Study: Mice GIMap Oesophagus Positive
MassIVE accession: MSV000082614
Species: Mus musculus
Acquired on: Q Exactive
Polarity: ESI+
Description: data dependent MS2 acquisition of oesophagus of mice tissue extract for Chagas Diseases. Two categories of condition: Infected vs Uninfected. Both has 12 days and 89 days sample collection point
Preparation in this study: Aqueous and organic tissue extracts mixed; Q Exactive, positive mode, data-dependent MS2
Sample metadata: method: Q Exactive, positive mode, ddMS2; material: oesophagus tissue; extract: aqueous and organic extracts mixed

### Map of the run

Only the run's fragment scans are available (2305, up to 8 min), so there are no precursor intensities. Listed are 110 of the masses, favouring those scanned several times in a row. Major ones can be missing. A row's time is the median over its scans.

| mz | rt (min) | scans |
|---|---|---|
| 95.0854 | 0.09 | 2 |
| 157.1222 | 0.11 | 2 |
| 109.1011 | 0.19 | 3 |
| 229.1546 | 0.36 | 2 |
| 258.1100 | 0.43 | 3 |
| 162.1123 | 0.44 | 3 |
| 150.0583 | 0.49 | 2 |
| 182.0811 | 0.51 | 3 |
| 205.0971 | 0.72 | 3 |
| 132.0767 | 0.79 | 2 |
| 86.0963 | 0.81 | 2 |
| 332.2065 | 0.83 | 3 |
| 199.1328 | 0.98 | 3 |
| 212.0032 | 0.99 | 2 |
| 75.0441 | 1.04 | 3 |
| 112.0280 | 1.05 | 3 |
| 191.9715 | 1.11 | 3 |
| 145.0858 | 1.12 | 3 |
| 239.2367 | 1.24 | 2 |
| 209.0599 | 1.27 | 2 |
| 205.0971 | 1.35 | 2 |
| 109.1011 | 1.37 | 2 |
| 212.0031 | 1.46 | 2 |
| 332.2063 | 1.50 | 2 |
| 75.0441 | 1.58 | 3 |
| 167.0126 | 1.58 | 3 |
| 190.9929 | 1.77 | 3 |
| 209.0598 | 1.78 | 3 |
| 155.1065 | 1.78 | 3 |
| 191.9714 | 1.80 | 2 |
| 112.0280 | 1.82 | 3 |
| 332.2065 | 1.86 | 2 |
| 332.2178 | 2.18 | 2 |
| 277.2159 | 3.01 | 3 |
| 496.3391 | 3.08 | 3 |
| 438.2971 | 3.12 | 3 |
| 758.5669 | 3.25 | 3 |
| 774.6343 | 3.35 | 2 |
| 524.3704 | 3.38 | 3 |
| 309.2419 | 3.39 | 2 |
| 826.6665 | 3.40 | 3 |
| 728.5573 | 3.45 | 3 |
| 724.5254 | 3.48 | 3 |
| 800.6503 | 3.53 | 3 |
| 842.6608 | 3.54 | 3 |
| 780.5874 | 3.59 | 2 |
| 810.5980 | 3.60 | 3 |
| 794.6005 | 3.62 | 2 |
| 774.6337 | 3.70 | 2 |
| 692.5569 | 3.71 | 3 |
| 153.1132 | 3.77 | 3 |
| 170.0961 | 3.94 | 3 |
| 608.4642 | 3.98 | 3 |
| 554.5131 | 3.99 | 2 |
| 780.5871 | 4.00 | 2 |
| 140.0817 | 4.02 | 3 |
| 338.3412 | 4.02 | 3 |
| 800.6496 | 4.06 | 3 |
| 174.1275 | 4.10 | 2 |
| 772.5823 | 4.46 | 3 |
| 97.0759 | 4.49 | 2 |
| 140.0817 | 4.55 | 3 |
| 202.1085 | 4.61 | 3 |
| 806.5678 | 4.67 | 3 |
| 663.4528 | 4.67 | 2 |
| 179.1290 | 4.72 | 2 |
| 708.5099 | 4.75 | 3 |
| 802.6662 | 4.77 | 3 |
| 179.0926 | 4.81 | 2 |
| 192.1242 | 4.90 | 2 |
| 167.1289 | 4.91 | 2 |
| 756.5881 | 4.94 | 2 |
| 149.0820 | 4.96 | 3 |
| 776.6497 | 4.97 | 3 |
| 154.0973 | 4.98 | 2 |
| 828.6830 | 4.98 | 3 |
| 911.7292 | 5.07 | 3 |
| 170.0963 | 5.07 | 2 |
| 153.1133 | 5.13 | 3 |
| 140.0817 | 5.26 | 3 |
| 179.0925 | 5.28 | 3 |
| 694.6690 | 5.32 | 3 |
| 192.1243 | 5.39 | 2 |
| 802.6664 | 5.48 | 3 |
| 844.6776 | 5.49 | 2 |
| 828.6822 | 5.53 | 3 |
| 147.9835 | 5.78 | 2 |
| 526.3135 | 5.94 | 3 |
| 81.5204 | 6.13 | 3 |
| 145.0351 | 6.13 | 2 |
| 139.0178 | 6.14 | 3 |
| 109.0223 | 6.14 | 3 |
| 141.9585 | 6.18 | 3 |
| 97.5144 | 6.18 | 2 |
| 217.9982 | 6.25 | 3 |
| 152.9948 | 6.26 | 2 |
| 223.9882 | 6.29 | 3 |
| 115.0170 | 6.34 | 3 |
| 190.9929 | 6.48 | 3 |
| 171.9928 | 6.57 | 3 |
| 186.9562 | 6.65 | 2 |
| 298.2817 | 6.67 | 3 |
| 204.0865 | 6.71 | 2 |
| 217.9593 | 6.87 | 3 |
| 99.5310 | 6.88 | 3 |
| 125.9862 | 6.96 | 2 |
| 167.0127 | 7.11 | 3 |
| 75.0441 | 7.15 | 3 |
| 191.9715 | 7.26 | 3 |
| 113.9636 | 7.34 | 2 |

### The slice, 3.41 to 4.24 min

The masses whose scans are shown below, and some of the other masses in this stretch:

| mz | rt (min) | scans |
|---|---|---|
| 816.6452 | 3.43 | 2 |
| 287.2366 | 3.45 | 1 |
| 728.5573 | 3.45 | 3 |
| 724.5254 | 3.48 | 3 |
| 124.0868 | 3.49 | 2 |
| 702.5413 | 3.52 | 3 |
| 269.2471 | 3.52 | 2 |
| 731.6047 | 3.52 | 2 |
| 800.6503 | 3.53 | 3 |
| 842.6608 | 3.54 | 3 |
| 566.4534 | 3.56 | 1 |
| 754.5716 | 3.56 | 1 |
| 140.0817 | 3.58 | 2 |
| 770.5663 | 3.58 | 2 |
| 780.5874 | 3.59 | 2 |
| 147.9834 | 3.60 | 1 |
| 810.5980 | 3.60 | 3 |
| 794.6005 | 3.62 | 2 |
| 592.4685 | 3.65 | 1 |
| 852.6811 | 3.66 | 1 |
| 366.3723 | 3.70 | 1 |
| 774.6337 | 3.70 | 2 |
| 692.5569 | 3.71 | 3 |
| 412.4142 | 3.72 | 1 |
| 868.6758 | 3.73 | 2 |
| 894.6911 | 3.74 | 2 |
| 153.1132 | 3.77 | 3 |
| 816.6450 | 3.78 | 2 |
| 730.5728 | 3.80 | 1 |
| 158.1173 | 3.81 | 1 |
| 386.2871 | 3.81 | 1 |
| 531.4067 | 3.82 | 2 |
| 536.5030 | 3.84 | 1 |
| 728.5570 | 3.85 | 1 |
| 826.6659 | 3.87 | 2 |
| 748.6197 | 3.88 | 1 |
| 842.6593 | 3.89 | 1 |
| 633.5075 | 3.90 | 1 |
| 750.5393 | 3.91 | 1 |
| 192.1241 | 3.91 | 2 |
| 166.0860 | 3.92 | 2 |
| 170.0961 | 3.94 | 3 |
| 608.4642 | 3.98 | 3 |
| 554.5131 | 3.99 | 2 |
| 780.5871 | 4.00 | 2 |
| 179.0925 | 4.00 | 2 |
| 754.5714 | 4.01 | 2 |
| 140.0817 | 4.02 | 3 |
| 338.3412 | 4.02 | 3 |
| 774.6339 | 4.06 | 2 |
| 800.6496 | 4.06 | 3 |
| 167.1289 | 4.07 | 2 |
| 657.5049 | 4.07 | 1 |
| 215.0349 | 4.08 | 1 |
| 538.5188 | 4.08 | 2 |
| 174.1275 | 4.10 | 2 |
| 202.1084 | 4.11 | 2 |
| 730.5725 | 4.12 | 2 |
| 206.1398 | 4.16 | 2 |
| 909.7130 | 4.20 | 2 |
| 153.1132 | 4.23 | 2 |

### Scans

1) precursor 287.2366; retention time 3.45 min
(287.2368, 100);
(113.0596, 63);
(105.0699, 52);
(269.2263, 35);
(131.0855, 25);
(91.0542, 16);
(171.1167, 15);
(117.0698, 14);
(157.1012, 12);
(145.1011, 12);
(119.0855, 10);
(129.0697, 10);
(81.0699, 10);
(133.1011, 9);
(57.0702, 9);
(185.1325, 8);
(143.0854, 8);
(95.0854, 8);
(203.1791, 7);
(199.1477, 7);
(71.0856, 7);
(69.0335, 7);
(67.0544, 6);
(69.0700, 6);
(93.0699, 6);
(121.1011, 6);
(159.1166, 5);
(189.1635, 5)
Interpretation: Composition C20H31O+; not identified further. Confidence 1.00.
Fragment ions: 287.2368: C20H31O+ precursor; 269.2263: C20H29+ loss of H2O; 203.1791: C15H23+ loss of C5H8O; 199.1477: C15H19+ loss of C5H12O; 189.1635: C14H21+ loss of C6H10O; 185.1325: C14H17+; 171.1167: C13H15+; 159.1166: C12H15+; 157.1012: C12H13+; 145.1011: C11H13+; 143.0854: C11H11+; 133.1011: C10H13+; 131.0855: C10H11+; 129.0697: C10H9+; 121.1011: C9H13+; 119.0855: C9H11+; 117.0698: C9H9+; 105.0699: C8H9+; 95.0854: C7H11+; 93.0699: C7H9+; 91.0542: C7H7+; 81.0699: C6H9+; 71.0856: C5H11+; 69.0700: C5H9+; 69.0335: C4H5O+; 67.0544: C5H7+; 57.0702: C4H9+

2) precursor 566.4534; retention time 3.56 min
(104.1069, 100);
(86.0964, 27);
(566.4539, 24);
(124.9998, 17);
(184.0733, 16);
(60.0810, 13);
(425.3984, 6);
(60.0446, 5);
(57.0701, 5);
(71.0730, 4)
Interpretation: Likely formula C30H64NO6P ([M+H]+, ion C30H65NO6P+). Confidence 0.93. Likely class: Glycerophospholipids.
Fragment ions: 566.4539: C30H65NO6P+ precursor; 425.3984: C27H53O3+; 184.0733: C5H15NO4P+; 124.9998: C2H6O4P+; 104.1069: C5H14NO+; 86.0964: C5H12N+; 60.0810: C3H10N+; 60.0446: C2H6NO+; 57.0701: C4H9+

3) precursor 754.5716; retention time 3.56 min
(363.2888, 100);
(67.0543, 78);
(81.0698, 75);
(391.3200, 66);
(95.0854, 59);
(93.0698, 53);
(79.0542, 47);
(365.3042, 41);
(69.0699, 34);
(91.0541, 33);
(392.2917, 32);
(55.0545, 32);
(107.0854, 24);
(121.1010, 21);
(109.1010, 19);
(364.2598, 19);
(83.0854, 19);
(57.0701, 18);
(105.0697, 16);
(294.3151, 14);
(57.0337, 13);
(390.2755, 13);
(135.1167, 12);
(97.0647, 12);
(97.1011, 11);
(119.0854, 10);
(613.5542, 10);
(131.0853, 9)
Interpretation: Likely formula C43H80NO7P ([M+H]+, ion C43H81NO7P+). Confidence 0.96. Likely class: Glycerophospholipids.
Fragment ions: 613.5542: C41H73O3+; 392.2917: C20H43NO4P+; 391.3200: C25H43O3+; 390.2755: C20H41NO4P+; 365.3042: C23H41O3+; 364.2598: C18H39NO4P+; 363.2888: C23H39O3+; 294.3151: C20H40N+; 135.1167: C10H15+; 131.0853: C10H11+; 121.1010: C9H13+; 119.0854: C9H11+; 109.1010: C8H13+; 107.0854: C8H11+; 105.0697: C8H9+; 97.1011: C7H13+; 97.0647: C6H9O+; 95.0854: C7H11+; 93.0698: C7H9+; 91.0541: C7H7+; 83.0854: C6H11+; 81.0698: C6H9+; 79.0542: C6H7+; 69.0699: C5H9+; 67.0543: C5H7+; 57.0701: C4H9+; 57.0337: C3H5O+; 55.0545: C4H7+

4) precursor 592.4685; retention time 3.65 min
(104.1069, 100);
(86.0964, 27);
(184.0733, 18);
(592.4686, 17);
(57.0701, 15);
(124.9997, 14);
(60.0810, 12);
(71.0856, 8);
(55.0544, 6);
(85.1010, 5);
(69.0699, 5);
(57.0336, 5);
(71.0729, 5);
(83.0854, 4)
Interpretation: [M+H]+ of LPC O-24:1, C32H66NO6P. Confidence 0.92.
Fragment ions: 592.4686: C32H67NO6P+ precursor; 184.0733: C5H15NO4P+; 124.9997: C2H6O4P+; 104.1069: C5H14NO+; 86.0964: C5H12N+; 85.1010: C6H13+; 83.0854: C6H11+; 71.0856: C5H11+; 69.0699: C5H9+; 60.0810: C3H10N+; 57.0701: C4H9+; 57.0336: C3H5O+; 55.0544: C4H7+

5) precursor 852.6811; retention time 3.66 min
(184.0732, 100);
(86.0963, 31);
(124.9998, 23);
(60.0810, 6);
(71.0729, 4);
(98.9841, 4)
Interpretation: Level 3: PC O-42:4 | C50H94NO7P | [M+H]+.
Fragment ions: 184.0732: C5H15NO4P+; 124.9998: C2H6O4P+; 98.9841: H4O4P+; 86.0963: C5H12N+; 60.0810: C3H10N+

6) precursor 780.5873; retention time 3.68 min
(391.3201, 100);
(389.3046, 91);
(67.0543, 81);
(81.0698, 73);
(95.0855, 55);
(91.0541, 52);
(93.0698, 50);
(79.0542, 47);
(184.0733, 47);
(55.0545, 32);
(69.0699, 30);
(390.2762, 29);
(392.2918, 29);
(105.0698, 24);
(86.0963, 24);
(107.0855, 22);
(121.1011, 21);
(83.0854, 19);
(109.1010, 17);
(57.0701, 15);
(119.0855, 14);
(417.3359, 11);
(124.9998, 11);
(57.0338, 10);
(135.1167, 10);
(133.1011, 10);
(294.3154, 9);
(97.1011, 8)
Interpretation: Composition C45H83NO7P+; not identified further. Confidence 0.96. Likely class: Glycerophospholipids.
Fragment ions: 417.3359: C27H45O3+; 392.2918: C20H43NO4P+; 391.3201: C25H43O3+; 390.2762: C20H41NO4P+; 389.3046: C25H41O3+; 294.3154: C20H40N+; 184.0733: C5H15NO4P+; 135.1167: C10H15+; 133.1011: C10H13+; 124.9998: C2H6O4P+; 121.1011: C9H13+; 119.0855: C9H11+; 109.1010: C8H13+; 107.0855: C8H11+; 105.0698: C8H9+; 97.1011: C7H13+; 95.0855: C7H11+; 93.0698: C7H9+; 91.0541: C7H7+; 86.0963: C5H12N+; 83.0854: C6H11+; 81.0698: C6H9+; 79.0542: C6H7+; 69.0699: C5H9+; 67.0543: C5H7+; 57.0701: C4H9+; 57.0338: C3H5O+; 55.0545: C4H7+

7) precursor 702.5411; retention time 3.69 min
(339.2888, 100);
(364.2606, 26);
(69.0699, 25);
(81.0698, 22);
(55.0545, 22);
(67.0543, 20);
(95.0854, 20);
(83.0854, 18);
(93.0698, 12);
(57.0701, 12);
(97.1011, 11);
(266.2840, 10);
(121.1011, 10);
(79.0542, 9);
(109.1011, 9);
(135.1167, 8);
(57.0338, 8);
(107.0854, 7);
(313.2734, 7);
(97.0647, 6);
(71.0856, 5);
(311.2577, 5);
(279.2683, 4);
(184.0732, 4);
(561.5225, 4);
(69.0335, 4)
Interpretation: Composition C39H77NO7P+; not identified further. Confidence 0.99. Likely class: Glycerophospholipids.
Fragment ions: 561.5225: C37H69O3+; 364.2606: C18H39NO4P+; 339.2888: C21H39O3+; 313.2734: C19H37O3+; 311.2577: C19H35O3+; 279.2683: C19H35O+; 266.2840: C18H36N+; 184.0732: C5H15NO4P+; 135.1167: C10H15+; 121.1011: C9H13+; 109.1011: C8H13+; 107.0854: C8H11+; 97.1011: C7H13+; 97.0647: C6H9O+; 95.0854: C7H11+; 93.0698: C7H9+; 83.0854: C6H11+; 81.0698: C6H9+; 79.0542: C6H7+; 71.0856: C5H11+; 69.0699: C5H9+; 69.0335: C4H5O+; 67.0543: C5H7+; 57.0701: C4H9+; 57.0338: C3H5O+; 55.0545: C4H7+

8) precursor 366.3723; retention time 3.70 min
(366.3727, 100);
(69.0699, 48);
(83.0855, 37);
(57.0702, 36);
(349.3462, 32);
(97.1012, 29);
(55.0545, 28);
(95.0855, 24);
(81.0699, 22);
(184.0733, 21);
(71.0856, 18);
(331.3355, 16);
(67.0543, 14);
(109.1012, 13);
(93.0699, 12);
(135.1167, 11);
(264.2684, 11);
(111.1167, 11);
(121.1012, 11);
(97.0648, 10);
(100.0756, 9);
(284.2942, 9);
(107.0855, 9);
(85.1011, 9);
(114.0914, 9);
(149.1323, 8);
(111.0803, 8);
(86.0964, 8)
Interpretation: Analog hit: FA 22:1 amide | [M+H]+ | delta +28.0313 | +C2H4. Formula C24H47NO, [M+H]+. Likely change: C2H4 more (chain two carbons longer, or two methyls).
Fragment ions: 366.3727: C24H48NO+ precursor; 349.3462: C24H45O+ loss of NH3; 331.3355: C24H43+ loss of H2O + NH3; 149.1323: C11H17+; 135.1167: C10H15+; 121.1012: C9H13+; 114.0914: C6H12NO+; 111.1167: C8H15+; 111.0803: C7H11O+; 109.1012: C8H13+; 107.0855: C8H11+; 100.0756: C5H10NO+; 97.1012: C7H13+; 97.0648: C6H9O+; 95.0855: C7H11+; 93.0699: C7H9+; 85.1011: C6H13+; 83.0855: C6H11+; 81.0699: C6H9+; 71.0856: C5H11+; 69.0699: C5H9+; 67.0543: C5H7+; 57.0702: C4H9+; 55.0545: C4H7+

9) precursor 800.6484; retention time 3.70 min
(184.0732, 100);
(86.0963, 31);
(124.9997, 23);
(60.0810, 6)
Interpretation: ether phosphatidylcholine; PC O-38:2; C46H90NO7P; [M+H]+. Sum composition; the individual chains are not resolved.
Fragment ions: 184.0732: C5H15NO4P+; 124.9997: C2H6O4P+; 86.0963: C5H12N+; 60.0810: C3H10N+

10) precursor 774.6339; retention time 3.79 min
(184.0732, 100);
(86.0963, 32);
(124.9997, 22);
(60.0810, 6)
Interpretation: ether phosphatidylcholine; PC O-36:1; C44H88NO7P; [M+H]+.
Fragment ions: 184.0732: C5H15NO4P+; 124.9997: C2H6O4P+; 86.0963: C5H12N+; 60.0810: C3H10N+

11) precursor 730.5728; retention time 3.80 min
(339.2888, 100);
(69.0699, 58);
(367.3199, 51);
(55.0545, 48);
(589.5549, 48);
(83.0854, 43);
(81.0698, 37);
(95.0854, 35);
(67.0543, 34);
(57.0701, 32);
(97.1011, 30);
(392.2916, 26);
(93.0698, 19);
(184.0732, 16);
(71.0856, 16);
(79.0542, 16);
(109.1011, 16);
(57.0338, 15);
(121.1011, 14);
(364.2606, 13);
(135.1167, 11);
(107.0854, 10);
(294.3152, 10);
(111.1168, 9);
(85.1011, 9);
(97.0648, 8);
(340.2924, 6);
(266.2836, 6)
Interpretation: Composition C41H81NO7P+; not identified further. Confidence 1.00. Likely class: Glycerophospholipids.
Fragment ions: 589.5549: C39H73O3+; 392.2916: C20H43NO4P+; 367.3199: C23H43O3+; 364.2606: C18H39NO4P+; 339.2888: C21H39O3+; 294.3152: C20H40N+; 266.2836: C18H36N+; 184.0732: C5H15NO4P+; 135.1167: C10H15+; 121.1011: C9H13+; 111.1168: C8H15+; 109.1011: C8H13+; 107.0854: C8H11+; 97.1011: C7H13+; 97.0648: C6H9O+; 95.0854: C7H11+; 93.0698: C7H9+; 85.1011: C6H13+; 83.0854: C6H11+; 81.0698: C6H9+; 79.0542: C6H7+; 71.0856: C5H11+; 69.0699: C5H9+; 67.0543: C5H7+; 57.0701: C4H9+; 57.0338: C3H5O+; 55.0545: C4H7+

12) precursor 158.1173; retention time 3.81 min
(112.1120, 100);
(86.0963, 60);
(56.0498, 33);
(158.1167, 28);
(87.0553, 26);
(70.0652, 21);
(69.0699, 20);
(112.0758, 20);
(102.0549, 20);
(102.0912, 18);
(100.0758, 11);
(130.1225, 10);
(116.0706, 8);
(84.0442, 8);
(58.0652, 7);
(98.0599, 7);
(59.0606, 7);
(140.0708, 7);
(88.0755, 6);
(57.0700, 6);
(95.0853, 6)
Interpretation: Likely formula C8H15NO2 ([M+H]+, ion C8H16NO2+). Confidence 0.87.
Possible structures for C8H15NO2 [M+H]+ (probability): 2-(ethenylamino)-4-methylpentanoic acid, C=CNC(CC(C)C)C(=O)O 0.13; 2-methyl-4-(2-methylpropyl)-1,3-oxazolidin-5-one, CC(C)CC1NC(C)OC1=O 0.04; none of these 0.83
Fragment ions: 158.1167: C8H16NO2+ precursor; 130.1225: C7H16NO+ loss of CO; 116.0706: C5H10NO2+ loss of C3H6; 112.1120: C7H14N+ loss of CH2O2; 112.0758: C6H10NO+ loss of C2H6O; 102.0912: C5H12NO+ loss of C3H4O; 102.0549: C4H8NO2+ loss of C4H8; 100.0758: C5H10NO+ loss of C3H6O; 98.0599: C5H8NO+ loss of C3H8O; 95.0853: C7H11+ loss of CH5NO2; 88.0755: C4H10NO+ loss of C4H6O; 86.0963: C5H12N+ loss of C3H4O2; 84.0442: C4H6NO+ loss of C4H10O; 70.0652: C4H8N+ loss of C4H8O2; 69.0699: C5H9+ loss of C3H7NO2; 58.0652: C3H8N+; 57.0700: C4H9+; 56.0498: C3H6N+

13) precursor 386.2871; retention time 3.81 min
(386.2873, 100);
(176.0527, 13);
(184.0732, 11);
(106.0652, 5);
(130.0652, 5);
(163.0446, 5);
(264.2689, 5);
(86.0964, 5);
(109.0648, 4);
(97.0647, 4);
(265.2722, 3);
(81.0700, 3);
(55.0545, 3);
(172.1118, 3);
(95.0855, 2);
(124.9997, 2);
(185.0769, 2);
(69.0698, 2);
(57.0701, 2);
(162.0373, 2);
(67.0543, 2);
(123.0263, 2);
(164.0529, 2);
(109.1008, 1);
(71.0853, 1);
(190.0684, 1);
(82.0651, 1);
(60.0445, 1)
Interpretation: Low-mass fragments fit 172.1118 C12H14N+, 130.0652 C9H8N+, 109.1008 C8H13+, 109.0648 C7H9O+, 106.0652 C7H8N+, 97.0647 C6H9O+, 95.0855 C7H11+, 86.0964 C5H12N+, 82.0651 C5H8N+, 81.0700 C6H9+, 71.0853 C5H11+, 69.0698 C5H9+, 67.0543 C5H7+, 60.0445 C2H6NO+, 57.0701 C4H9+, 55.0545 C4H7+. Formula candidates: C19H41NNaO5+, score 0.09.

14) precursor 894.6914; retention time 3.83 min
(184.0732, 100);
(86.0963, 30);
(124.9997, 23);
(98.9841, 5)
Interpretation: Lipid: PC 44:4 (C52H96NO8P, [M+H]+). Only the total of carbons and double bonds is known.
Fragment ions: 184.0732: C5H15NO4P+; 124.9997: C2H6O4P+; 98.9841: H4O4P+; 86.0963: C5H12N+

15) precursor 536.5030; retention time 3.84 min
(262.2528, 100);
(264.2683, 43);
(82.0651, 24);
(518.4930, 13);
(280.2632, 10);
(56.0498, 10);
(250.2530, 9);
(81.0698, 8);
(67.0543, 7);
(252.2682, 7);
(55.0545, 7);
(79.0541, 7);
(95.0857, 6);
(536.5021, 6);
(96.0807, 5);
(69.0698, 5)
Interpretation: Lipid: Cer 34:2;O2 (C34H65NO3, [M+H]+).
Fragment ions: 536.5021: C34H66NO3+ precursor; 518.4930: C34H64NO2+ loss of H2O; 280.2632: C18H34NO+; 264.2683: C18H34N+; 262.2528: C18H32N+; 252.2682: C17H34N+; 250.2530: C17H32N+; 96.0807: C6H10N+; 95.0857: C7H11+; 82.0651: C5H8N+; 81.0698: C6H9+; 79.0541: C6H7+; 69.0698: C5H9+; 67.0543: C5H7+; 56.0498: C3H6N+; 55.0545: C4H7+

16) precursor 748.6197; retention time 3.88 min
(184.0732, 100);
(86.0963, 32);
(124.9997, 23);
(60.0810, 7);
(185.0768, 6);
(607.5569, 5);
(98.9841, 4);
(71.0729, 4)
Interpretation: Lipid: PC O-34:0 (C42H86NO7P, [M+H]+).
Fragment ions: 184.0732: C5H15NO4P+; 124.9997: C2H6O4P+; 98.9841: H4O4P+; 86.0963: C5H12N+; 60.0810: C3H10N+

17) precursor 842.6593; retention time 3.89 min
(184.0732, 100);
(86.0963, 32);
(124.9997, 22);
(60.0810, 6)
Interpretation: Level 3: PC 40:2 | C48H92NO8P | [M+H]+.
Fragment ions: 184.0732: C5H15NO4P+; 124.9997: C2H6O4P+; 86.0963: C5H12N+; 60.0810: C3H10N+

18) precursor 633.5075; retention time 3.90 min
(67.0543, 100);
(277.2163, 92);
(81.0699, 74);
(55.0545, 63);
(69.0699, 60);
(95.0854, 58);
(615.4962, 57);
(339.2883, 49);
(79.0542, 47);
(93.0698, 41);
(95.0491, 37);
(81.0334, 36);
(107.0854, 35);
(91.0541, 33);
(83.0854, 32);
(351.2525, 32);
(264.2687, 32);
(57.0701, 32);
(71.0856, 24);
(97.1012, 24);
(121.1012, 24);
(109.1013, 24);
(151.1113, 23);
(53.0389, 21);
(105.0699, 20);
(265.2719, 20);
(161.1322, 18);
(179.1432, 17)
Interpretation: Composition C39H69O6+; not identified further. Confidence 0.93. Likely class: Glycerolipids.
Fragment ions: 615.4962: C39H67O5+ loss of H2O; 351.2525: C21H35O4+; 339.2883: C21H39O3+; 277.2163: C18H29O2+; 179.1432: C12H19O+; 161.1322: C12H17+; 151.1113: C10H15O+; 121.1012: C9H13+; 109.1013: C8H13+; 107.0854: C8H11+; 105.0699: C8H9+; 97.1012: C7H13+; 95.0854: C7H11+; 95.0491: C6H7O+; 93.0698: C7H9+; 91.0541: C7H7+; 83.0854: C6H11+; 81.0699: C6H9+; 81.0334: C5H5O+; 79.0542: C6H7+; 71.0856: C5H11+; 69.0699: C5H9+; 67.0543: C5H7+; 57.0701: C4H9+; 55.0545: C4H7+; 53.0389: C4H5+

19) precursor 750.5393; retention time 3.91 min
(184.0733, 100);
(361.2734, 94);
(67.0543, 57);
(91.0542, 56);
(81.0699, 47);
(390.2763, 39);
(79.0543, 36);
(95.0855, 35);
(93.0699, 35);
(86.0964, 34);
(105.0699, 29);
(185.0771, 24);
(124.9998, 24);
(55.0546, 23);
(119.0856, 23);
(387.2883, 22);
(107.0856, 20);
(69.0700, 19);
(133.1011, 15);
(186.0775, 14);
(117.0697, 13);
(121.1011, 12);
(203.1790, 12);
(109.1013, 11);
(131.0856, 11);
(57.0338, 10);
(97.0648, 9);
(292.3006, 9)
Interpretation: Tentative composition C41H78NNaO7P+. Another ion of the same compound would help confirm this. Confidence 0.86.
Fragment ions: 387.2883: C25H39O3+; 361.2734: C23H37O3+; 292.3006: C20H38N+; 203.1790: C15H23+; 133.1011: C10H13+; 131.0856: C10H11+; 121.1011: C9H13+; 119.0856: C9H11+; 117.0697: C9H9+; 109.1013: C8H13+; 107.0856: C8H11+; 105.0699: C8H9+; 97.0648: C6H9O+; 95.0855: C7H11+; 93.0699: C7H9+; 91.0542: C7H7+; 86.0964: C5H12N+; 81.0699: C6H9+; 79.0543: C6H7+; 69.0700: C5H9+; 67.0543: C5H7+; 57.0338: C3H5O+; 55.0546: C4H7+

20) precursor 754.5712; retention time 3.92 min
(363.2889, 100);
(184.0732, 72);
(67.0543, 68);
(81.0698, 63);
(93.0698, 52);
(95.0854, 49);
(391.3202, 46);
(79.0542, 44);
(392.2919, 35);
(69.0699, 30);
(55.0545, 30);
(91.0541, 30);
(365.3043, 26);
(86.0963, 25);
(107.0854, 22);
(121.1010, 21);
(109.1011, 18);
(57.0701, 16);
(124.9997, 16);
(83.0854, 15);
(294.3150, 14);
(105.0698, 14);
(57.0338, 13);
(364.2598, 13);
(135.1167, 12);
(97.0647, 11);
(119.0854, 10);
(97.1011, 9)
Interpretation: Composition C43H81NO7P+; not identified further. Confidence 0.99. Likely class: Glycerophospholipids.
Fragment ions: 392.2919: C20H43NO4P+; 391.3202: C25H43O3+; 365.3043: C23H41O3+; 364.2598: C18H39NO4P+; 363.2889: C23H39O3+; 294.3150: C20H40N+; 184.0732: C5H15NO4P+; 135.1167: C10H15+; 124.9997: C2H6O4P+; 121.1010: C9H13+; 119.0854: C9H11+; 109.1011: C8H13+; 107.0854: C8H11+; 105.0698: C8H9+; 97.1011: C7H13+; 97.0647: C6H9O+; 95.0854: C7H11+; 93.0698: C7H9+; 91.0541: C7H7+; 86.0963: C5H12N+; 83.0854: C6H11+; 81.0698: C6H9+; 79.0542: C6H7+; 69.0699: C5H9+; 67.0543: C5H7+; 57.0701: C4H9+; 57.0338: C3H5O+; 55.0545: C4H7+

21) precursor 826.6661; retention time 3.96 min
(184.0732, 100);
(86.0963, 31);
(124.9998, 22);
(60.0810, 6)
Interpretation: [M+H]+ of PC O-40:3, C48H92NO7P (rule-based lipid annotation).
Fragment ions: 184.0732: C5H15NO4P+; 124.9998: C2H6O4P+; 86.0963: C5H12N+; 60.0810: C3H10N+

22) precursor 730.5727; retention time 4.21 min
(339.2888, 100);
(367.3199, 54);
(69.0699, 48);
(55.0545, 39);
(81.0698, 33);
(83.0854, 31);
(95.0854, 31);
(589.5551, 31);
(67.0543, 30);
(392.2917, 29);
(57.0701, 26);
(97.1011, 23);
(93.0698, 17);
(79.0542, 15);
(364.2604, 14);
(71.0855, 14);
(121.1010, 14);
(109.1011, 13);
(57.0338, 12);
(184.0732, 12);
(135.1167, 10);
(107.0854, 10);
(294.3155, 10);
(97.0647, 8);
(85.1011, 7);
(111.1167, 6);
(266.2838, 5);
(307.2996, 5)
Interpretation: Composition C41H81NO7P+; not identified further. Confidence 1.00. Likely class: Glycerophospholipids.
Fragment ions: 589.5551: C39H73O3+; 392.2917: C20H43NO4P+; 367.3199: C23H43O3+; 364.2604: C18H39NO4P+; 339.2888: C21H39O3+; 307.2996: C21H39O+; 294.3155: C20H40N+; 266.2838: C18H36N+; 184.0732: C5H15NO4P+; 135.1167: C10H15+; 121.1010: C9H13+; 111.1167: C8H15+; 109.1011: C8H13+; 107.0854: C8H11+; 97.1011: C7H13+; 97.0647: C6H9O+; 95.0854: C7H11+; 93.0698: C7H9+; 85.1011: C6H13+; 83.0854: C6H11+; 81.0698: C6H9+; 79.0542: C6H7+; 71.0855: C5H11+; 69.0699: C5H9+; 67.0543: C5H7+; 57.0701: C4H9+; 57.0338: C3H5O+; 55.0545: C4H7+

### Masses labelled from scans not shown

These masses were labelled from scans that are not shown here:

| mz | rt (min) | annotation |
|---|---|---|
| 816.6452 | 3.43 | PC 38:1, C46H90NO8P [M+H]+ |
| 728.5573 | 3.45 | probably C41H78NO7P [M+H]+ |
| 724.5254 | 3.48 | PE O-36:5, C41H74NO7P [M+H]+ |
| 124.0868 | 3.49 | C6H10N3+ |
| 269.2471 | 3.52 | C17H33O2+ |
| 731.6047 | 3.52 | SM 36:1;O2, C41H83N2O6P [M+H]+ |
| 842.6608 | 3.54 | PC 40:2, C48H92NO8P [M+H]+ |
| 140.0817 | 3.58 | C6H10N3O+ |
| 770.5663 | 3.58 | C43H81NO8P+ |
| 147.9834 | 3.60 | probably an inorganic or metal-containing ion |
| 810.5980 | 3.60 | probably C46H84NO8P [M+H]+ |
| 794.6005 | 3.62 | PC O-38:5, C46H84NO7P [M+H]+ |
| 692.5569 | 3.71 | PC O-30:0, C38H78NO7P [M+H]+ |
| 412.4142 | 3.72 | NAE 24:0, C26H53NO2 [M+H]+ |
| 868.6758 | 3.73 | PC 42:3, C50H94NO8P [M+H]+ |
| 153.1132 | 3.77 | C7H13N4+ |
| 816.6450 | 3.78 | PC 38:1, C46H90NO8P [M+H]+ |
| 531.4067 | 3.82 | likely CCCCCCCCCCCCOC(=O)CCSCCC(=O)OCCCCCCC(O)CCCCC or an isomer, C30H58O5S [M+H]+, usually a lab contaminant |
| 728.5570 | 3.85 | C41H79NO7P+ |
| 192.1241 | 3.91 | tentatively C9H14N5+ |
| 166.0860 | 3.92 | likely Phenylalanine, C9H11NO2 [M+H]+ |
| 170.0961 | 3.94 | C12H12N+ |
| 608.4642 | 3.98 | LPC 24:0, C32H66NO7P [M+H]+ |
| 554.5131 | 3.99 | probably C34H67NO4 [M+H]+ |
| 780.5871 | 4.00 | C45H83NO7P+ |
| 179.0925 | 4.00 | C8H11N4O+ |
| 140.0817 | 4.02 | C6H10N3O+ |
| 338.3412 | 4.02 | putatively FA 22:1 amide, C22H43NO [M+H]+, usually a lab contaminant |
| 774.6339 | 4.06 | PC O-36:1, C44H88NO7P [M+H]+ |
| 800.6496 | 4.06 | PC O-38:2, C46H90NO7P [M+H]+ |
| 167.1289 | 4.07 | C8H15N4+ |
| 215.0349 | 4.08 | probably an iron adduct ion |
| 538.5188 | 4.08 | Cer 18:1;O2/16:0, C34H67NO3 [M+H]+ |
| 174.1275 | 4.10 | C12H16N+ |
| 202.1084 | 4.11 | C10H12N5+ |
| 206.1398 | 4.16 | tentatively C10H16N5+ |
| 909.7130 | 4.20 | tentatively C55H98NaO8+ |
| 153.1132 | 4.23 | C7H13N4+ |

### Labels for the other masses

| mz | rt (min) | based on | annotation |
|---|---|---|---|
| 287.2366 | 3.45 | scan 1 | C20H31O+ |
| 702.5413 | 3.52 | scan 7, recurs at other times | C39H77NO7P+ (perhaps background, or a peak's tail) |
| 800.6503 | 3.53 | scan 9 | PC O-38:2, C46H90NO7P [M+H]+ |
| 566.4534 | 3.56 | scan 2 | probably C30H64NO6P [M+H]+ |
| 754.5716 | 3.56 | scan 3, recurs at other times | probably C43H80NO7P [M+H]+ (perhaps background, or a peak's tail) |
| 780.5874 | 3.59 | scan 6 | C45H83NO7P+ |
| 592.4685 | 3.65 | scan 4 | LPC O-24:1, C32H66NO6P [M+H]+ |
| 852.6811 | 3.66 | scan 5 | PC O-42:4, C50H94NO7P [M+H]+ |
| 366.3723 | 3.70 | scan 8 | probably C24H47NO [M+H]+ |
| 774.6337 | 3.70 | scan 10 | PC O-36:1, C44H88NO7P [M+H]+ |
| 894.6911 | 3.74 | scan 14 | PC 44:4, C52H96NO8P [M+H]+ |
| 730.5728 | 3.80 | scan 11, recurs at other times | C41H81NO7P+ (perhaps background, or a peak's tail) |
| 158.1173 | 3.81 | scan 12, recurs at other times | probably C8H15NO2 [M+H]+ (perhaps background, or a peak's tail) |
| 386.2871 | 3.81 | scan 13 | unknown |
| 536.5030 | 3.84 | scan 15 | Cer 34:2;O2, C34H65NO3 [M+H]+ |
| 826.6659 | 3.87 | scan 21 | PC O-40:3, C48H92NO7P [M+H]+ |
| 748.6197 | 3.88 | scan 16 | PC O-34:0, C42H86NO7P [M+H]+ |
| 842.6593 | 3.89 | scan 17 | PC 40:2, C48H92NO8P [M+H]+ |
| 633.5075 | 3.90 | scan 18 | C39H69O6+ |
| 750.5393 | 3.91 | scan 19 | tentatively C41H78NNaO7P+ |
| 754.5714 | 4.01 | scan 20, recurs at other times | C43H81NO7P+ (perhaps background, or a peak's tail) |
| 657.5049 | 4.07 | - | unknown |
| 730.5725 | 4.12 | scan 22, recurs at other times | C41H81NO7P+ (perhaps background, or a peak's tail) |